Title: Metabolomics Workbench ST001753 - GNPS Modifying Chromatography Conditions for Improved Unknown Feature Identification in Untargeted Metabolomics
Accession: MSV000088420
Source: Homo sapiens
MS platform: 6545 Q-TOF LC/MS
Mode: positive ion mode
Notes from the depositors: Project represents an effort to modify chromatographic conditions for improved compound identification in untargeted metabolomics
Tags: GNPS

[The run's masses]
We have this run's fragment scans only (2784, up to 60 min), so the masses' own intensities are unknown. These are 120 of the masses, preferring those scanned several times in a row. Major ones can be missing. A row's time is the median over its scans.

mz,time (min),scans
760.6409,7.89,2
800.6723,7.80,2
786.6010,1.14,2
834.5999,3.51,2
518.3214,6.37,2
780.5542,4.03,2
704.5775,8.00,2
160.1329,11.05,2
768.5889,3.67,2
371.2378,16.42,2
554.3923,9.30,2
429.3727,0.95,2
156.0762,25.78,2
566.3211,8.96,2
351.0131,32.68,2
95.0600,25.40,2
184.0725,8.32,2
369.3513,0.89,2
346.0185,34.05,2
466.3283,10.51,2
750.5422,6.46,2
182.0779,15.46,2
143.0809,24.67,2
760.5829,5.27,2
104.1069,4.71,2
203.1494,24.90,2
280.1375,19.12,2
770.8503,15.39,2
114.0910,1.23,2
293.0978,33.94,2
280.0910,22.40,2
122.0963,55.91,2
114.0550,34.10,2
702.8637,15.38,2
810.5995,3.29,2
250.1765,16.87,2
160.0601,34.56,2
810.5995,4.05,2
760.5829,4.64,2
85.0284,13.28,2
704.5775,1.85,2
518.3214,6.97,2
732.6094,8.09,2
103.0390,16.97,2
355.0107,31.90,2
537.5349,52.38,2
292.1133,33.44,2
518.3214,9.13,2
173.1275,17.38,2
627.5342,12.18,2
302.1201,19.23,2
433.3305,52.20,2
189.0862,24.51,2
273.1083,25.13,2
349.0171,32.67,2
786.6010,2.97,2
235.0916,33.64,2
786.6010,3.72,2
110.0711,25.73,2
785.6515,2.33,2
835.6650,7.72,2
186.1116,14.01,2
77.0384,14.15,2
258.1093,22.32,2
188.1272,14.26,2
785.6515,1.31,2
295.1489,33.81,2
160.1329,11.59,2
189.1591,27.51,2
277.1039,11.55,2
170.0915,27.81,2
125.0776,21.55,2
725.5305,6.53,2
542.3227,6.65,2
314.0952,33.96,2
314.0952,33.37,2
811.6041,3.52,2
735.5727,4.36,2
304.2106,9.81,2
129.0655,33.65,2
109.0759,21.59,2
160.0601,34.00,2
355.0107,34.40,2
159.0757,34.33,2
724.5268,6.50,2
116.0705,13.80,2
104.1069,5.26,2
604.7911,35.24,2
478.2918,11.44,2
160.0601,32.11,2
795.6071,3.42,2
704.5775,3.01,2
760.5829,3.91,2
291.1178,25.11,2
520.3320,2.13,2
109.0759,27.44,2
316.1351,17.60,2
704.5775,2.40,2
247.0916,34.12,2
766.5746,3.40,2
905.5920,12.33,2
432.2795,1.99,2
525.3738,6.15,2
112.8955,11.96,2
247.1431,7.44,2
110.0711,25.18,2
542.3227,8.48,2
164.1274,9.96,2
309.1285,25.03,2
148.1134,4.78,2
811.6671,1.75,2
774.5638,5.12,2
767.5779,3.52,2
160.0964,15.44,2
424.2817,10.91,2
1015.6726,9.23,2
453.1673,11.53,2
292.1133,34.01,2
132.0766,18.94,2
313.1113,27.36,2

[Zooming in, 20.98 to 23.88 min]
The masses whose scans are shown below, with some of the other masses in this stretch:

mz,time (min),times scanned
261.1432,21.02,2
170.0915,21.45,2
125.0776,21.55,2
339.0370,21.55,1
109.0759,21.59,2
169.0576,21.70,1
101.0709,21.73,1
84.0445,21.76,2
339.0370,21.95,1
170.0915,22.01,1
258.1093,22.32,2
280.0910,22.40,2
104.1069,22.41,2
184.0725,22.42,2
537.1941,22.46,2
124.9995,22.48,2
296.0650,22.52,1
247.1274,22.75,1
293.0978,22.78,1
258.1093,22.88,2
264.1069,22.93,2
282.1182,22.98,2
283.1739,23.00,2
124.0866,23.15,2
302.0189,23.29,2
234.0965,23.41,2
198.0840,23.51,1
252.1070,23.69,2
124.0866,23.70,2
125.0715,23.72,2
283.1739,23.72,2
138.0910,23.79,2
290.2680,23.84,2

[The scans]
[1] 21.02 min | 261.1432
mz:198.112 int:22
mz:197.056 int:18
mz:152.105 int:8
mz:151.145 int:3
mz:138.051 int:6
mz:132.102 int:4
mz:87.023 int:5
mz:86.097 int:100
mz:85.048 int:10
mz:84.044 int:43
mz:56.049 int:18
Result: [M+H]+ of C11H20N2O5; a weak lead is 2-[[(4S)-4-amino-4-carboxybutanoyl]amino]hexanoic acid, CCCCC(NC(=O)CCC(N)C(=O)O)C(=O)O or something close to it. Confidence 0.51. Class: Carboxylic acids and derivatives.
Peaks:
  m/z 56.049 C3H6N+
  m/z 84.044 C4H6NO+ (loss of C7H15NO4)
  m/z 86.097 C5H12N+ (loss of C6H9NO5)
  m/z 198.112 C10H16NO3+ (loss of CH5NO2)

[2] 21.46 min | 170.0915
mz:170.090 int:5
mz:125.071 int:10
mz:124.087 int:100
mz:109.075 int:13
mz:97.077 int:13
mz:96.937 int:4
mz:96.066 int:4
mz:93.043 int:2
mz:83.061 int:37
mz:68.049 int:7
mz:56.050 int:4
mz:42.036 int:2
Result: [M+H]+ of C7H11N3O2: 1-Methyl-L-histidine, Cn1cnc(CC(N)C(=O)O)c1, or an isomer much like it. Confidence 0.95. Class: Carboxylic acids and derivatives.
Structure candidates for C7H11N3O2 [M+H]+, most likely first:
  1-Methyl-L-histidine, Cn1cnc(CC(N)C(=O)O)c1: 50%
  something else: 50%
Peaks:
  m/z 56.050 C3H6N+ (loss of C4H6N2O2)
  m/z 68.049 C4H6N+ (loss of C3H6N2O2)
  m/z 83.061 C4H7N2+ (loss of C3H5NO2)
  m/z 97.077 C5H9N2+ (loss of C2H3NO2)
  m/z 109.075 C6H9N2+ (loss of CH3NO2)
  m/z 124.087 C6H10N3+ (loss of CH2O2)
  m/z 125.071 C6H9N2O+ (loss of CH3NO)
  m/z 170.090 precursor

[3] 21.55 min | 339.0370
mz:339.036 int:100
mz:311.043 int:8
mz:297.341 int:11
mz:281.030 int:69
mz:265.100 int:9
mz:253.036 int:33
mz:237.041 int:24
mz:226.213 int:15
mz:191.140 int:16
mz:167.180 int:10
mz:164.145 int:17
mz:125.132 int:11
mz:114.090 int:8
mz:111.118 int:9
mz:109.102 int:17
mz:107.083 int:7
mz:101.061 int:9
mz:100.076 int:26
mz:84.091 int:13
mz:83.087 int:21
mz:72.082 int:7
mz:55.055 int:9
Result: Precursor loses CO to 311.043, C3H2O3 to 253.036. Low-mass fragments fit 125.132 C9H17+, 111.118 C8H15+, 109.102 C8H13+, 101.061 C5H9O2+, 100.076 C5H10NO+, 72.082 C4H10N+.

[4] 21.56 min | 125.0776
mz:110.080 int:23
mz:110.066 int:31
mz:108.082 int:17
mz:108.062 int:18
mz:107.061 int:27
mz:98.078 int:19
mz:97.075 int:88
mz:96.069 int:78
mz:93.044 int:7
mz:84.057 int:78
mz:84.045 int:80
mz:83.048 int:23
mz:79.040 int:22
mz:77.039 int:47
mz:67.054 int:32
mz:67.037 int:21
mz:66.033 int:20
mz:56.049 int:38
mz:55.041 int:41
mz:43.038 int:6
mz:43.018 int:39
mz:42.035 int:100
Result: Low-mass fragments fit 56.049 C3H6N+.

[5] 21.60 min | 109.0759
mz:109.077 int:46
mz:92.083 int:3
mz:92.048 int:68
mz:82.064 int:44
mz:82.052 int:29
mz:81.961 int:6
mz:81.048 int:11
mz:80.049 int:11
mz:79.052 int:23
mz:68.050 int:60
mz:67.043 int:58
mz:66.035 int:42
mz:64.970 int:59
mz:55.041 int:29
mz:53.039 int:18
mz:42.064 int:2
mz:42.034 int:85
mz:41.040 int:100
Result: Ion formula C6H9N2+; adduct and structure open. This scan alone may not settle the call. Confidence 0.98.
Peaks:
  m/z 41.040 C3H5+ (loss of C3H4N2)
  m/z 42.034 C2H4N+ (loss of C4H5N)
  m/z 53.039 C4H5+ (loss of C2H4N2)
  m/z 68.050 C4H6N+ (loss of C2H3N)
  m/z 80.049 C5H6N+ (loss of CH3N)
  m/z 109.077 precursor

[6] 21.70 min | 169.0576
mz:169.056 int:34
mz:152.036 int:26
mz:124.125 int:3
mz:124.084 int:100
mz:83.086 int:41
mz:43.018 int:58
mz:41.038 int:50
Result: Ion formula probably C5H10N2NaO3+. This ion alone may not settle the call. Some main peaks are unassigned, so the spectrum may be mixed.

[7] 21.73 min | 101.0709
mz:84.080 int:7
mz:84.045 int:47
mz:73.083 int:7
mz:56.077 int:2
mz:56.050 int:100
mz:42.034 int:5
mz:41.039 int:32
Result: Ion formula C4H9N2O+; adduct and structure open. Confidence 1.00.
Peaks:
  m/z 41.039 C3H5+ (loss of CH4N2O)
  m/z 42.034 C2H4N+ (loss of C2H5NO)
  m/z 56.050 C3H6N+ (loss of CH3NO)
  m/z 84.045 C4H6NO+ (loss of NH3)

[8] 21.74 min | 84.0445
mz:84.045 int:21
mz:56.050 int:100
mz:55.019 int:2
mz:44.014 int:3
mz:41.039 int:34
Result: Ion C4H6NO+, likely [M+H]+ of C4H5NO; structure open. Confidence 0.90.
Peaks:
  m/z 41.039 C3H5+ (loss of HNCO)
  m/z 56.050 C3H6N+ (loss of CO)
  m/z 84.045 precursor

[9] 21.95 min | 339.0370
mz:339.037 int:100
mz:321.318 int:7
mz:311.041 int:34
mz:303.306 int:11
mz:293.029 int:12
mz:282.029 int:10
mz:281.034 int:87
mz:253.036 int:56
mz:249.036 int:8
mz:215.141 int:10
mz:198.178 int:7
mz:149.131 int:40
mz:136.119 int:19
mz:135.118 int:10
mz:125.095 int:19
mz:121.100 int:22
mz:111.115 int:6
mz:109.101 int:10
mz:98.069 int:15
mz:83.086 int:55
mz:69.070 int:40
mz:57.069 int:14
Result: Precursor loses CO to 311.041, C3H2O3 to 253.036. Low-mass fragments fit 109.101 C8H13+, 83.086 C6H11+, 69.070 C5H9+, 57.069 C4H9+. Ranked ion formulas (unconfirmed): C11H15O10S+, score 0.14.

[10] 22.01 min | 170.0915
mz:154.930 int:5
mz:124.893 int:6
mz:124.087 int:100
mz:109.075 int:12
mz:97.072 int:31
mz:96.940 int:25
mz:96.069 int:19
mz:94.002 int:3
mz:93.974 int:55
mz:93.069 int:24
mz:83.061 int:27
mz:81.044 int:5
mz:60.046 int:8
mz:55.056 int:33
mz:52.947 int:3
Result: Ion C7H12N3O2+, likely [M+H]+ of C7H11N3O2; structure open.

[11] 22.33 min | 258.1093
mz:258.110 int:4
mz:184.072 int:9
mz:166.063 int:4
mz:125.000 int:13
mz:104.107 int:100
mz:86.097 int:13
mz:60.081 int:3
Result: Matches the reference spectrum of Glycero-3-phosphocholine. Formula C8H20NO6P, ion [M+H]+, structure C[N+](C)(C)CCOP(=O)([O-])OCC(O)CO.
Peaks:
  m/z 60.081 C3H10N+ (loss of C5H11O6P)
  m/z 86.097 C5H12N+ (loss of C3H9O6P)
  m/z 104.107 C5H14NO+ (loss of C3H7O5P)
  m/z 125.000 C2H6O4P+ (loss of C6H15NO2)
  m/z 166.063 C5H13NO3P+ (loss of C3H8O3)
  m/z 184.072 C5H15NO4P+ (loss of C3H6O2)
  m/z 258.110 precursor

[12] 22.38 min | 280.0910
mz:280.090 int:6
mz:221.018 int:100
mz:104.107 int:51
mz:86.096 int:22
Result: Comes out with scan 11, and together they fit one molecule, C8H20NO6P, as [M+H]+ there and [M+Na]+ here. Likely Glycero-3-phosphocholine, C[N+](C)(C)CCOP(=O)([O-])OCC(O)CO (C8H20NO6P, [M+Na]+). Confidence 0.82. Class: Glycerophospholipids.
Structure candidates for C8H20NO6P [M+Na]+, most likely first:
  Glycero-3-phosphocholine, C[N+](C)(C)CCOP(=O)([O-])OCC(O)CO: 82%
  something else: 18%
Peaks:
  m/z 86.096 C5H12N+ (loss of C3H8NaO6P)
  m/z 104.107 C5H14NO+ choline
  m/z 221.018 C5H11NaO6P+ (loss of C3H9N)
  m/z 280.090 precursor

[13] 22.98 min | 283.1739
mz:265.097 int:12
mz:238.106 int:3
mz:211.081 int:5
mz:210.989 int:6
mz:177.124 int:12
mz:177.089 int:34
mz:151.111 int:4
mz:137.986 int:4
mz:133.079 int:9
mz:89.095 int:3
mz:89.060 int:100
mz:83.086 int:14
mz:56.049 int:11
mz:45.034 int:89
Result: C12H26O7, seen as [M+H]+; assigned to Hexaethylene glycol, OCCOCCOCCOCCOCCOCCO. Confidence 0.92.
Structure candidates for C12H26O7 [M+H]+, most likely first:
  Hexaethylene glycol, OCCOCCOCCOCCOCCOCCO: 92%
  something else: 8%
Peaks:
  m/z 45.034 C2H5O+
  m/z 83.086 C6H11+
  m/z 89.060 C4H9O2+ (loss of C8H18O5)
  m/z 211.081 C7H15O7+ (loss of C5H12)

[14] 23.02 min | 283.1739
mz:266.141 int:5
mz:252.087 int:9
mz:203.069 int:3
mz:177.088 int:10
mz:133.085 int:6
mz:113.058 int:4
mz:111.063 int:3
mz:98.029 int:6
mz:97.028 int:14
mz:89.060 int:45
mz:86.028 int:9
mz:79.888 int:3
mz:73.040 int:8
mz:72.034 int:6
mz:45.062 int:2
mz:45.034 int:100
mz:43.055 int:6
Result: C12H26O7, seen as [M+H]+; assigned to Hexaethylene glycol, OCCOCCOCCOCCOCCOCCO. Confidence 0.92. Class: Organooxygen compounds.
Structure candidates for C12H26O7 [M+H]+, most likely first:
  Hexaethylene glycol, OCCOCCOCCOCCOCCOCCO: 92%
  something else: 8%
Peaks:
  m/z 43.055 C3H7+
  m/z 45.034 C2H5O+
  m/z 89.060 C4H9O2+ (loss of C8H18O5)
  m/z 97.028 C5H5O2+
  m/z 133.085 C6H13O3+ (loss of C6H14O4)

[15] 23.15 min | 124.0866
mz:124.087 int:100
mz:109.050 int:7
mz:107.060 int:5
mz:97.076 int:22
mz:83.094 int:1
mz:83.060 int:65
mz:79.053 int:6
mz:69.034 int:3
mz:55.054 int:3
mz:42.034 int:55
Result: Ion formula C6H10N3+; adduct and structure open. Confidence 1.00.
Peaks:
  m/z 42.034 C2H4N+ (loss of C4H6N2)
  m/z 55.054 C4H7+ (loss of C2H3N3)
  m/z 83.060 C4H7N2+ (loss of C2H3N)
  m/z 97.076 C5H9N2+ (loss of HCN)
  m/z 107.060 C6H7N2+ (loss of NH3)
  m/z 124.087 precursor

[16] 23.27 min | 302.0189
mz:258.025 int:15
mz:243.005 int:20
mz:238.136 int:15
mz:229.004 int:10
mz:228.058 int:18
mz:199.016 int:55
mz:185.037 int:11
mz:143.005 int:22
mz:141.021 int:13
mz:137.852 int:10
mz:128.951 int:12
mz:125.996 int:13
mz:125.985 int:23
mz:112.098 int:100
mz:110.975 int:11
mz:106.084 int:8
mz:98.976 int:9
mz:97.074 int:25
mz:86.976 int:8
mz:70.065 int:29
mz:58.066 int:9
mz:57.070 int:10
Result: Low-mass fragments fit 70.065 C4H8N+, 57.070 C4H9+. Commonly read as 70.065 (proline immonium), though other structures fit.

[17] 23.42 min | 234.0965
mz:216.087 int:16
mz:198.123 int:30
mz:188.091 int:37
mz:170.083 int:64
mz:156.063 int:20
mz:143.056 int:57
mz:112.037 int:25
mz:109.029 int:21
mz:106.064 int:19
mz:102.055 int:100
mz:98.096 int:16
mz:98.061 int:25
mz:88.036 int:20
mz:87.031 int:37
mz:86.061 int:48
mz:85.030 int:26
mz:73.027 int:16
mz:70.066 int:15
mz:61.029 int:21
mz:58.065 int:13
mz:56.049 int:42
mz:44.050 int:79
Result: Ion C9H16NO6+, likely [M+H]+ of C9H15NO6; structure open. Confidence 0.70. Class: Carboxylic acids and derivatives.
Peaks:
  m/z 44.050 C2H6N+ (loss of C7H10O6)
  m/z 56.049 C3H6N+ (loss of C6H10O6)
  m/z 58.065 C3H8N+ (loss of C6H8O6)
  m/z 70.066 C4H8N+ (loss of C5H8O6)
  m/z 86.061 C4H8NO+ (loss of C5H8O5)
  m/z 98.096 C6H12N+ (loss of C3H4O6)
  m/z 102.055 C4H8NO2+ (loss of C5H8O4)
  m/z 106.064 C7H8N+
  m/z 188.091 C8H14NO4+ (loss of CH2O2)
  m/z 216.087 C9H14NO5+ (loss of H2O)

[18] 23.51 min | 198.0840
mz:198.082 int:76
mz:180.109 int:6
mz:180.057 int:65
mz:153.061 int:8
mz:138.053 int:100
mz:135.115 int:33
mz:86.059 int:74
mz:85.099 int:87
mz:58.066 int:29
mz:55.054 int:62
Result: Low-mass fragments fit 86.059 C4H8NO+, 58.066 C3H8N+.

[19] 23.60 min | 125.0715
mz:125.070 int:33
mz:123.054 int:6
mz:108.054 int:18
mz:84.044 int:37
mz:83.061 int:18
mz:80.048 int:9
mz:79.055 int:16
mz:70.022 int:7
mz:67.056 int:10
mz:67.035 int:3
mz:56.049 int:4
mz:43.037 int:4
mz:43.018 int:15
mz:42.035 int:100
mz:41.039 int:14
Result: Ion formula C6H9N2O+; adduct and structure open. Confidence 0.91.
Peaks:
  m/z 41.039 C3H5+ (loss of C3H4N2O)
  m/z 42.035 C2H4N+ (loss of C4H5NO)
  m/z 43.018 C2H3O+ (loss of C4H6N2)
  m/z 83.061 C4H7N2+ (loss of C2H2O)
  m/z 84.044 C4H6NO+ (loss of C2H3N)
  m/z 125.070 precursor

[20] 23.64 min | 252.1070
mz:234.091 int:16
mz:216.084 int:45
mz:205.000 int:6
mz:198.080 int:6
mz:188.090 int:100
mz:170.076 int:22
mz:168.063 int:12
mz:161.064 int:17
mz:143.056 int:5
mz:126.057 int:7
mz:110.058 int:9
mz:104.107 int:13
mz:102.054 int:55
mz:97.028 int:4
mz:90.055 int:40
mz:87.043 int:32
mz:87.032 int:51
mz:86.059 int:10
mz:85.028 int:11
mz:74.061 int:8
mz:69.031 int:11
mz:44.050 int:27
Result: Ion formula C9H18NO7+; adduct and structure open. This ion alone may not settle the call.

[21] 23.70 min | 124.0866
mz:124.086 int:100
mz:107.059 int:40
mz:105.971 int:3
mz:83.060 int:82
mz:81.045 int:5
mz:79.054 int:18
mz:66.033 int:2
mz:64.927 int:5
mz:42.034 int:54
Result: Ion formula C6H10N3+; adduct and structure open. Confidence 1.00.
Peaks:
  m/z 42.034 C2H4N+ (loss of C4H6N2)
  m/z 81.045 C4H5N2+ (loss of C2H5N)
  m/z 83.060 C4H7N2+ (loss of C2H3N)
  m/z 107.059 C6H7N2+ (loss of NH3)
  m/z 124.086 precursor

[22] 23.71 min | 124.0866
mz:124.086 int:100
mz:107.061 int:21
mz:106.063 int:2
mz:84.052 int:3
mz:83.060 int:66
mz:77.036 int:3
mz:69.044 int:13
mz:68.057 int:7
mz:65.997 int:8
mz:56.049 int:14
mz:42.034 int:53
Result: Ion formula C6H10N3+; adduct and structure open. Confidence 1.00.
Peaks:
  m/z 42.034 C2H4N+ (loss of C4H6N2)
  m/z 56.049 C3H6N+ (loss of C3H4N2)
  m/z 69.044 C3H5N2+ (loss of C3H5N)
  m/z 83.060 C4H7N2+ (loss of C2H3N)
  m/z 107.061 C6H7N2+ (loss of NH3)
  m/z 124.086 precursor

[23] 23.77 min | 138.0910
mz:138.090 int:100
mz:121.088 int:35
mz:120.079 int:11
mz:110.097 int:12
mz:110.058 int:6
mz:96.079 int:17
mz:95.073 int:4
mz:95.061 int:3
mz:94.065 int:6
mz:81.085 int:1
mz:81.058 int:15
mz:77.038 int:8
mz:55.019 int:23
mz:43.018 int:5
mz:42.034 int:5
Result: Ion formula C8H12NO+; adduct and structure open. Confidence 0.98.
Structure candidates for C8H11NO [M+H]+, most likely first:
  1,2,3,4,5,6-hexahydro-7H-cyclopenta[b]pyridin-7-one, O=C1CCC2=C1NCCC2: 15%
  2,3,6,7-tetrahydro-1H-indolizin-5-one, O=C1CCC=C2CCCN12: 3%
  1,2,3,4,6,7-hexahydroindol-5-one, O=C1CCC2=C(CCN2)C1: 3%
  something else: 79%
Peaks:
  m/z 42.034 C2H4N+ (loss of C6H8O)
  m/z 43.018 C2H3O+ (loss of C6H9N)
  m/z 77.038 C6H5+ (loss of C2H7NO)
  m/z 94.065 C6H8N+ (loss of C2H4O)
  m/z 121.088 C8H11N+•
  m/z 138.090 precursor

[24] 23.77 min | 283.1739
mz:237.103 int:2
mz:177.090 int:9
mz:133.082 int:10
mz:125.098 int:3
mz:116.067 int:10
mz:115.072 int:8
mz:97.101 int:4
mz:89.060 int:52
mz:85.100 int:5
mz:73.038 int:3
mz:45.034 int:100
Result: C12H26O7, seen as [M+H]+; assigned to Hexaethylene glycol, OCCOCCOCCOCCOCCOCCO. Confidence 0.95. Class: Organooxygen compounds.
Structure candidates for C12H26O7 [M+H]+, most likely first:
  Hexaethylene glycol, OCCOCCOCCOCCOCCOCCO: 95%
  something else: 5%
Peaks:
  m/z 45.034 C2H5O+
  m/z 85.100 C6H13+ (loss of C6H14O7)
  m/z 89.060 C4H9O2+ (loss of C8H18O5)
  m/z 97.101 C7H13+

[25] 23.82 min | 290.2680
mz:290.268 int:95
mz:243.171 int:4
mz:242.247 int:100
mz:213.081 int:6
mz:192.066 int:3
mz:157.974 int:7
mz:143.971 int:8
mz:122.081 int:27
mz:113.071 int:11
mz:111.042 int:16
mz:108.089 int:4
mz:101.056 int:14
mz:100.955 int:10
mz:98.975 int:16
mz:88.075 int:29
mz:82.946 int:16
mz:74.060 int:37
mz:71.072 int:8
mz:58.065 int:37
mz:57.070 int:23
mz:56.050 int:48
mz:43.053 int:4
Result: Ion formula C16H36NO3+; adduct and structure open. Confidence 0.99. Class: Organonitrogen compounds.
Structure candidates for C16H35NO3 [M+H]+, most likely first:
  N,N-bis(2-hydroxyethyl)dodecan-1-amine oxide, CCCCCCCCCCCC[N+]([O-])(CCO)CCO: 30%
  something else: 70%
Peaks:
  m/z 56.050 C3H6N+
  m/z 57.070 C4H9+
  m/z 58.065 C3H8N+
  m/z 74.060 C3H8NO+
  m/z 88.075 C4H10NO+
  m/z 122.081 C4H12NO3+ (loss of C12H24)
  m/z 242.247 C15H32NO+ (loss of CH4O2)
  m/z 290.268 precursor

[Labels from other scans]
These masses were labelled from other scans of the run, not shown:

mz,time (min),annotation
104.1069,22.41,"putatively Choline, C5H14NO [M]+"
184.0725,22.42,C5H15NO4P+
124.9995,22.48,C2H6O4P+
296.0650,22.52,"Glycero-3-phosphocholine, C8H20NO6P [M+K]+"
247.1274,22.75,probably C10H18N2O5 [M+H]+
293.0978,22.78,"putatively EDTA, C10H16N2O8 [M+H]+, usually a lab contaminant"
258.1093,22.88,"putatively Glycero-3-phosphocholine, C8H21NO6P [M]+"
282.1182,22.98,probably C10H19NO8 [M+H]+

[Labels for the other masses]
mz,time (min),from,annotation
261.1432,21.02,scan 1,"tentatively 2-[[(4S)-4-amino-4-carboxybutanoyl]amino]hexanoic acid or an isomer, C11H20N2O5 [M+H]+"
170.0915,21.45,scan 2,"1-Methyl-L-histidine or an isomer, C7H11N3O2 [M+H]+"
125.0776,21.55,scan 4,unassigned
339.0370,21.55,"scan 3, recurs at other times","unassigned (perhaps background, or a peak's tail)"
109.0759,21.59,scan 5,probably C6H9N2+
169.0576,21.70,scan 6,tentatively C5H10N2NaO3+ (the spectrum may be mixed)
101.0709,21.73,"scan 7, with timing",probably [M+NH4]+ of the molecule that gives 84.0445 (C4H5NO)
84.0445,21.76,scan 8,probably C4H5NO [M+H]+
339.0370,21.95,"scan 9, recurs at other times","unassigned (perhaps background, or a peak's tail)"
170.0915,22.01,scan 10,probably C7H11N3O2 [M+H]+
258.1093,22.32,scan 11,"putatively Glycero-3-phosphocholine, C8H20NO6P [M+H]+"
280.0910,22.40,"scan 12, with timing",probably [M+Na]+ of the molecule that gives 258.1093 (putatively Glycero-3-phosphocholine)
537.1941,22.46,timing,probably [2M+Na]+ of the molecule that gives 296.0650 (Glycero-3-phosphocholine)
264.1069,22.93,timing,probably [M+H-H2O]+ of the molecule that gives 282.1182 (C10H19NO8)
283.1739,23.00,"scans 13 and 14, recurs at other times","Hexaethylene glycol, C12H26O7 [M+H]+, usually a lab contaminant (perhaps background, or a peak's tail)"
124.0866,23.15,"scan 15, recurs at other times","C6H10N3+ (perhaps background, or a peak's tail)"
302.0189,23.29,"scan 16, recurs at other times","unassigned (perhaps background, or a peak's tail)"
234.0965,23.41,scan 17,probably C9H15NO6 [M+H]+
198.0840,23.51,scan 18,unassigned
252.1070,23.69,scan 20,probably C9H18NO7+
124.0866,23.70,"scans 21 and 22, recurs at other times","C6H10N3+ (perhaps background, or a peak's tail)"
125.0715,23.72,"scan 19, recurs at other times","C6H9N2O+ (perhaps background, or a peak's tail)"
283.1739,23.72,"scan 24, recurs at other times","Hexaethylene glycol, C12H26O7 [M+H]+, usually a lab contaminant (perhaps background, or a peak's tail)"
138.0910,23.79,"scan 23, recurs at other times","C8H12NO+ (perhaps background, or a peak's tail)"
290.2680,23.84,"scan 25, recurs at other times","C16H36NO3+ (perhaps background, or a peak's tail)"

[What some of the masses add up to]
- At 21.76 min, 2 masses probably come from one molecule, C4H5NO: 84.0445 [M+H]+ and 101.0709 [M+NH4]+.
- At 22.32 min, 2 masses probably come from one molecule, putatively Glycero-3-phosphocholine (C8H20NO6P): 258.1093 [M+H]+ and 280.0910 [M+Na]+.
- At 22.52 min, 2 masses probably come from one molecule, Glycero-3-phosphocholine (C8H20NO6P): 296.0650 [M+K]+ and 537.1941 [2M+Na]+.
- At 22.98 min, 2 masses probably come from one molecule, C10H19NO8: 282.1182 [M+H]+ and 264.1069 [M+H-H2O]+.